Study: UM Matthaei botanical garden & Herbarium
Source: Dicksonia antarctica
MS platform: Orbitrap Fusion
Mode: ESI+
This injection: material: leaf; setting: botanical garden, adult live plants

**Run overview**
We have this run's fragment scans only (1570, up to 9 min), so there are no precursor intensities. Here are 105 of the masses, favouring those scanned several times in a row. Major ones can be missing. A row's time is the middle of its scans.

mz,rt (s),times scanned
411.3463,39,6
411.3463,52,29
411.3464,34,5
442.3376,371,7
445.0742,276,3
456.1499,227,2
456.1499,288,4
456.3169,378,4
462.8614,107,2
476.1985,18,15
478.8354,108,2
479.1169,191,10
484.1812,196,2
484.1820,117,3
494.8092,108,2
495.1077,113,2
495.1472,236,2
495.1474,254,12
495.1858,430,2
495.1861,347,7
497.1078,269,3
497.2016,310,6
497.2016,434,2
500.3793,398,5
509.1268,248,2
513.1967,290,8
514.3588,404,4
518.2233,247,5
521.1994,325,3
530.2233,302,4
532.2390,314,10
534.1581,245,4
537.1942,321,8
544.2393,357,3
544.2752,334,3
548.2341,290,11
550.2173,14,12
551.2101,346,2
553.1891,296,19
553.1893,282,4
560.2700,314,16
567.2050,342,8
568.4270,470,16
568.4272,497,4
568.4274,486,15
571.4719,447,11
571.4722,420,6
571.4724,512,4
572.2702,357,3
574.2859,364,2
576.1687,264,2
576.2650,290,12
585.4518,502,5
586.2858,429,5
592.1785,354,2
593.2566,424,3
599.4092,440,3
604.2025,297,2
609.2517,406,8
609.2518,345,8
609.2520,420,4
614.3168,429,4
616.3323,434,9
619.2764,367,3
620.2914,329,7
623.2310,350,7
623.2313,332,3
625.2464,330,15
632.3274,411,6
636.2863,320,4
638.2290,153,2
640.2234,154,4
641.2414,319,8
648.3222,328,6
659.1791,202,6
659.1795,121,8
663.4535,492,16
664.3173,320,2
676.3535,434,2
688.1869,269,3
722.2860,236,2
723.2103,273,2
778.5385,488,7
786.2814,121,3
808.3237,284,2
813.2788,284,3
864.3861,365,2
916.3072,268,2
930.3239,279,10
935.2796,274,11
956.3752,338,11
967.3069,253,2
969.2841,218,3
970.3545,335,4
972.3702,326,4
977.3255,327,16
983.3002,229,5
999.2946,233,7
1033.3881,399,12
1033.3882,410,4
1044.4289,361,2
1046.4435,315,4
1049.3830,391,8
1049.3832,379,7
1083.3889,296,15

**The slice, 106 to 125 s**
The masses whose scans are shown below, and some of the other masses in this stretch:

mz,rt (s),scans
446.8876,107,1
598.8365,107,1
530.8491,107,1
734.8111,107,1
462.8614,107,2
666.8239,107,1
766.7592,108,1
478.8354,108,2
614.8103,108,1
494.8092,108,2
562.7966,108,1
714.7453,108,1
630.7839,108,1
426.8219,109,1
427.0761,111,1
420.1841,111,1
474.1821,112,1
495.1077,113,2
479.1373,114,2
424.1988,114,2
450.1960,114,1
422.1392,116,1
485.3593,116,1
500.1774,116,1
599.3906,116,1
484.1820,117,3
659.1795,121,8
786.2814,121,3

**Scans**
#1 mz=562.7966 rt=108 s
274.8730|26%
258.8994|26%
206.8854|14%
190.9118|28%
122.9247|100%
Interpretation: Reads as inorganic or metal-containing ion. Estimated probability 0.80.

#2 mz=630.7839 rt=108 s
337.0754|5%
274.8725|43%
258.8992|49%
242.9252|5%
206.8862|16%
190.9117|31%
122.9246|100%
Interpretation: Reads as inorganic or metal-containing ion. Estimated probability 0.80.

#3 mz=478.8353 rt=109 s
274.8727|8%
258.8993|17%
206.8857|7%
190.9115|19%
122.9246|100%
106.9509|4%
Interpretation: Reads as inorganic or metal-containing ion. Estimated probability 0.80.

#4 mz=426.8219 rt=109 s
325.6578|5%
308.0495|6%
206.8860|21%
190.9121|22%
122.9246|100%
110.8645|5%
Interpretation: Reads as inorganic or metal-containing ion. Estimated probability 0.80.

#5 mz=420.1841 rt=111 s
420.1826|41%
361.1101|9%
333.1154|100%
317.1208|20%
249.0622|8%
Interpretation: Candidate ion formulas, none certain: C22H30NO5S+ 0.65. If right, neutral C22H29NO5S, [M+H]+. Assuming C22H30NO5S+: assigned product ions: 361.1101 C19H21O5S+, 333.1154 C18H21O4S+, 317.1208 C18H21O3S+. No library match.

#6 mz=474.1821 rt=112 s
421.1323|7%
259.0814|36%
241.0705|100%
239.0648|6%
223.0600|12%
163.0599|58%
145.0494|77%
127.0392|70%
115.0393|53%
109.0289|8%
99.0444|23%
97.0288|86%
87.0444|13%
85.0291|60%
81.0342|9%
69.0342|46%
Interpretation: Tentative composition C17H32NO14+. Estimated probability 0.69.
Peak assignments:
- m/z 421.1323 C17H25O12+ (loss of 2 H2O + NH3)
- m/z 259.0814 C11H15O7+
- m/z 241.0705 C11H13O6+
- m/z 223.0600 C11H11O5+
- m/z 163.0599 C6H11O5+
- m/z 145.0494 C6H9O4+
- m/z 127.0392 C6H7O3+
- m/z 115.0393 C5H7O3+
- m/z 109.0289 C6H5O2+
- m/z 99.0444 C5H7O2+
- m/z 97.0288 C5H5O2+
- m/z 87.0444 C4H7O2+
- m/z 85.0291 C4H5O2+
- m/z 81.0342 C5H5O+
- m/z 69.0342 C4H5O+
Structure candidates for C17H28O14 [M+NH4]+, most likely first:
- 5% OCC1OC(OC2C(O)C3OC(CO)C2OC2OC(CO)C(O)C2O3)C(O)C(O)C1O
- 5% COC(=O)CCC(=O)OCC1OC(CO)(OC2OC(CO)C(O)C(O)C2O)C(O)C1O
- 3% CC(=O)OCC1(OC2OC(CO)C(O)C(O)C2O)OC(CO)C(O)C1OC(=O)C(C)O
- 87% not listed

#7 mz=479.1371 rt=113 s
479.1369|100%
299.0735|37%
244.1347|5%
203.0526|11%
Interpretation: Tentative composition C17H28NaO14+. Estimated probability 0.63.
Peak assignments:
- m/z 479.1369 precursor
- m/z 299.0735 C11H16NaO8+
- m/z 203.0526 C6H12NaO6+

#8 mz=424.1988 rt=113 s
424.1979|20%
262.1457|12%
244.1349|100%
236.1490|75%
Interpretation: Losses from the precursor: C6H10O5 to 262.1457, C6H12O6 to 244.1349. Candidate ion formulas, none certain: C20H31N3O5P+ 0.14. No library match.

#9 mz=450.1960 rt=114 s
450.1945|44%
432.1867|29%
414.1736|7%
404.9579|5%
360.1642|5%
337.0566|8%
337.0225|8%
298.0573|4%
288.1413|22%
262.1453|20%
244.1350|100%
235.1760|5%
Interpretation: Tentative composition C19H32NO11+. This scan alone may not settle the call.

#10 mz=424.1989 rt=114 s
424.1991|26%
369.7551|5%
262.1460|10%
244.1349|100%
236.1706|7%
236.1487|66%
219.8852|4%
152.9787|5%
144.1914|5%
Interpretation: Losses from the precursor: C6H10O5 to 262.1460, C6H12O6 to 244.1349. Candidate ion formulas, none certain: C16H37NNaO6P2+ 0.12. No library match.

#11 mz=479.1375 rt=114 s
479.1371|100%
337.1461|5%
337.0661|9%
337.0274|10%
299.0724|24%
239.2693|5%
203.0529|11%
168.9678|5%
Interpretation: Ion C17H28NaO14+, likely [M+Na]+ of C17H28O14; structure open. This ion alone may not settle the call. Estimated probability 0.87.
Peak assignments:
- m/z 479.1371 precursor
- m/z 299.0724 C11H16NaO8+
- m/z 203.0529 C6H12NaO6+

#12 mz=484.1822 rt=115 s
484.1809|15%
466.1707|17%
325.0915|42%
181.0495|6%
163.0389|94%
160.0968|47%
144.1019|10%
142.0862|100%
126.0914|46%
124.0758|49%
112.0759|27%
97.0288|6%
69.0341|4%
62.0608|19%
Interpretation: Ion C22H30NO11+, likely [M+H]+ of C22H29NO11; structure open. Estimated probability 0.81.
Peak assignments:
- m/z 484.1809 precursor
- m/z 466.1707 C22H28NO10+ (loss of H2O)
- m/z 325.0915 C15H17O8+
- m/z 181.0495 C9H9O4+
- m/z 160.0968 C7H14NO3+
- m/z 144.1019 C7H14NO2+
- m/z 142.0862 C7H12NO2+
- m/z 126.0914 C7H12NO+
- m/z 124.0758 C7H10NO+
- m/z 112.0759 C6H10NO+
- m/z 97.0288 C5H5O2+
- m/z 69.0341 C4H5O+
- m/z 62.0608 C2H8NO+

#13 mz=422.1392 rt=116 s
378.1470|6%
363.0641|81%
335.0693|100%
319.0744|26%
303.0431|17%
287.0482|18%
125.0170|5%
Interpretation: Candidate ion formulas, none certain: C19H24N3O6S+ 0.25. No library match.

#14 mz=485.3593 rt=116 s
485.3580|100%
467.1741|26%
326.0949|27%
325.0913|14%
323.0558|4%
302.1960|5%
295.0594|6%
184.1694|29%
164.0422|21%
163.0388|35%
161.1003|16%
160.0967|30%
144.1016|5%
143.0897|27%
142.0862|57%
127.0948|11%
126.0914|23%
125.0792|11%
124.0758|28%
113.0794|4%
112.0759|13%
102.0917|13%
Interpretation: [M+H]+ of C26H48N2O6; best candidate, uncertain: CC1(C)CC(OC(=O)CCC(=O)OC2CC(C)(C)N(CCO)C(C)(C)C2)CC(C)(C)N1CCO. This scan alone may not settle the call. Estimated probability 0.58.
Peak assignments:
- m/z 485.3580 precursor
- m/z 302.1960 C15H28NO5+
- m/z 184.1694 C11H22NO+
- m/z 160.0967 C7H14NO3+
- m/z 144.1016 C7H14NO2+
- m/z 142.0862 C7H12NO2+
- m/z 126.0914 C7H12NO+
- m/z 124.0758 C7H10NO+
- m/z 112.0759 C6H10NO+
- m/z 102.0917 C5H12NO+
Structure candidates for C26H48N2O6 [M+H]+, most likely first:
- 58% CC1(C)CC(OC(=O)CCC(=O)OC2CC(C)(C)N(CCO)C(C)(C)C2)CC(C)(C)N1CCO
- 4% CCON1C(C)(C)CC(OC(=O)CCC(=O)OC2CC(C)(C)N(OCC)C(C)(C)C2)CC1(C)C
- 38% not listed

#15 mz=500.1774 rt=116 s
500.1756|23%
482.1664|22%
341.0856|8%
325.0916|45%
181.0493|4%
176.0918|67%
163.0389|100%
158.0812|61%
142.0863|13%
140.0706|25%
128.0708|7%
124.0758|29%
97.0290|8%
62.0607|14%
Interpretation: The ion is C22H30NO12+. Estimated probability 0.94.
Peak assignments:
- m/z 500.1756 precursor
- m/z 482.1664 C22H28NO11+ (loss of H2O)
- m/z 341.0856 C15H17O9+
- m/z 325.0916 C15H17O8+
- m/z 181.0493 C9H9O4+
- m/z 176.0918 C7H14NO4+
- m/z 158.0812 C7H12NO3+
- m/z 142.0863 C7H12NO2+
- m/z 140.0706 C7H10NO2+
- m/z 128.0708 C6H10NO2+
- m/z 124.0758 C7H10NO+
- m/z 97.0290 C5H5O2+
- m/z 62.0607 C2H8NO+

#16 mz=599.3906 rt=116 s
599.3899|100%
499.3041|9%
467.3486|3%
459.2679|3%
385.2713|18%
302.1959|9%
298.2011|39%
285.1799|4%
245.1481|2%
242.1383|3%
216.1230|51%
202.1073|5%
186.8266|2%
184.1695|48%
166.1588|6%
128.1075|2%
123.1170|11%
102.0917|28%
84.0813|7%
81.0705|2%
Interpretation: Tentative composition C31H55N2O9+. Estimated probability 0.67.
Peak assignments:
- m/z 599.3899 precursor
- m/z 467.3486 C26H47N2O5+
- m/z 385.2713 C20H37N2O5+
- m/z 302.1959 C15H28NO5+
- m/z 298.2011 C16H28NO4+
- m/z 285.1799 C14H25N2O4+
- m/z 242.1383 C12H20NO4+
- m/z 216.1230 C10H18NO4+
- m/z 202.1073 C9H16NO4+
- m/z 184.1695 C11H22NO+
- m/z 166.1588 C11H20N+
- m/z 128.1075 C7H14NO+
- m/z 123.1170 C9H15+
- m/z 102.0917 C5H12NO+
- m/z 84.0813 C5H10N+
- m/z 81.0705 C6H9+

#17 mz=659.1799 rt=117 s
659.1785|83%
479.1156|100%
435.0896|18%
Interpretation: Ion C26H36NaO18+, likely [M+Na]+ of C26H36O18; structure open. This ion alone may not settle the call. Estimated probability 0.79.
Peak assignments:
- m/z 659.1785 precursor
- m/z 479.1156 C20H24NaO12+
- m/z 435.0896 C18H20NaO11+

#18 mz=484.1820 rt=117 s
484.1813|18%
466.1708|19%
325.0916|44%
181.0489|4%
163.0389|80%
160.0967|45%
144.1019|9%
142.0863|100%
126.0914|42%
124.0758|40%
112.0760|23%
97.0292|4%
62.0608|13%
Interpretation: Ion C22H30NO11+, likely [M+H]+ of C22H29NO11; structure open. Estimated probability 0.81.
Peak assignments:
- m/z 484.1813 precursor
- m/z 466.1708 C22H28NO10+ (loss of H2O)
- m/z 325.0916 C15H17O8+
- m/z 181.0489 C9H9O4+
- m/z 160.0967 C7H14NO3+
- m/z 144.1019 C7H14NO2+
- m/z 142.0863 C7H12NO2+
- m/z 126.0914 C7H12NO+
- m/z 124.0758 C7H10NO+
- m/z 112.0760 C6H10NO+
- m/z 97.0292 C5H5O2+
- m/z 62.0608 C2H8NO+

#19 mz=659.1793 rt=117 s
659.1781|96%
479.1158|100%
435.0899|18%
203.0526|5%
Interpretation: Losses from the precursor: C6H12O6 to 479.1158. Candidate ion formulas, none certain: C26H36NaO18+ 0.71. If right, neutral C26H36O18, [M+Na]+. Assuming C26H36NaO18+: peaks explained: 479.1158 C20H24NaO12+, 435.0899 C18H20NaO11+, 203.0526 C6H12NaO6+. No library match.

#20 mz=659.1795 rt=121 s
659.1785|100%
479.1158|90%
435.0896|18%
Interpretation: Losses from the precursor: C6H12O6 to 479.1158. Candidate ion formulas, none certain: C26H36NaO18+ 0.66; C32H35O13S+ 0.33. If right, neutral C26H36O18, [M+Na]+. Assuming C26H36NaO18+: assigned product ions: 479.1158 C20H24NaO12+, 435.0896 C18H20NaO11+. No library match.

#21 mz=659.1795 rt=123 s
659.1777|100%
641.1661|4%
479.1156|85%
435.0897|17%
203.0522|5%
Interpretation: Losses from the precursor: C6H12O6 to 479.1156. Candidate ion formulas, none certain: C23H35N2O20+ 0.13. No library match.

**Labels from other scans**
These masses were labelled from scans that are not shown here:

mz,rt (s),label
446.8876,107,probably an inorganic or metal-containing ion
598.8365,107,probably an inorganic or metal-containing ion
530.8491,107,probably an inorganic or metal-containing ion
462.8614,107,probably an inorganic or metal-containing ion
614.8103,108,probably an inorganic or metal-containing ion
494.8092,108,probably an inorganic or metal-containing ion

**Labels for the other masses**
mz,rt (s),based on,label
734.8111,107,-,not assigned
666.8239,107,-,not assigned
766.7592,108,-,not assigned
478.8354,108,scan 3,probably an inorganic or metal-containing ion
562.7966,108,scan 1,probably an inorganic or metal-containing ion
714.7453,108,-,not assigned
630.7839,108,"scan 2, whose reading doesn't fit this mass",not assigned
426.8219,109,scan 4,probably an inorganic or metal-containing ion
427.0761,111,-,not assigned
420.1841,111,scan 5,not assigned
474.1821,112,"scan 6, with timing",probably [M+NH4]+ of the molecule that gives 479.1373 (C17H28O14)
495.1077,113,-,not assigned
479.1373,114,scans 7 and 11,probably C17H28O14 [M+Na]+
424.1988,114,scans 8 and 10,not assigned
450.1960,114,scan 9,tentatively C19H32NO11+
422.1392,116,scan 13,not assigned
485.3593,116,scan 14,"tentatively CC1(C)CC(OC(=O)CCC(=O)OC2CC(C)(C)N(CCO)C(C)(C)C2)CC(C)(C)N1CCO, C26H48N2O6 [M+H]+, usually a lab contaminant"
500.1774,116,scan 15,C22H30NO12+
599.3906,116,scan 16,tentatively C31H55N2O9+
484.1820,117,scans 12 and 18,probably C22H29NO11 [M+H]+
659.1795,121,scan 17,probably C26H36O18 [M+Na]+
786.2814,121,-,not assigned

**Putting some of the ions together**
- At 114 s, 2 masses probably come from one molecule, C17H28O14: 479.1373 [M+Na]+ and 474.1821 [M+NH4]+.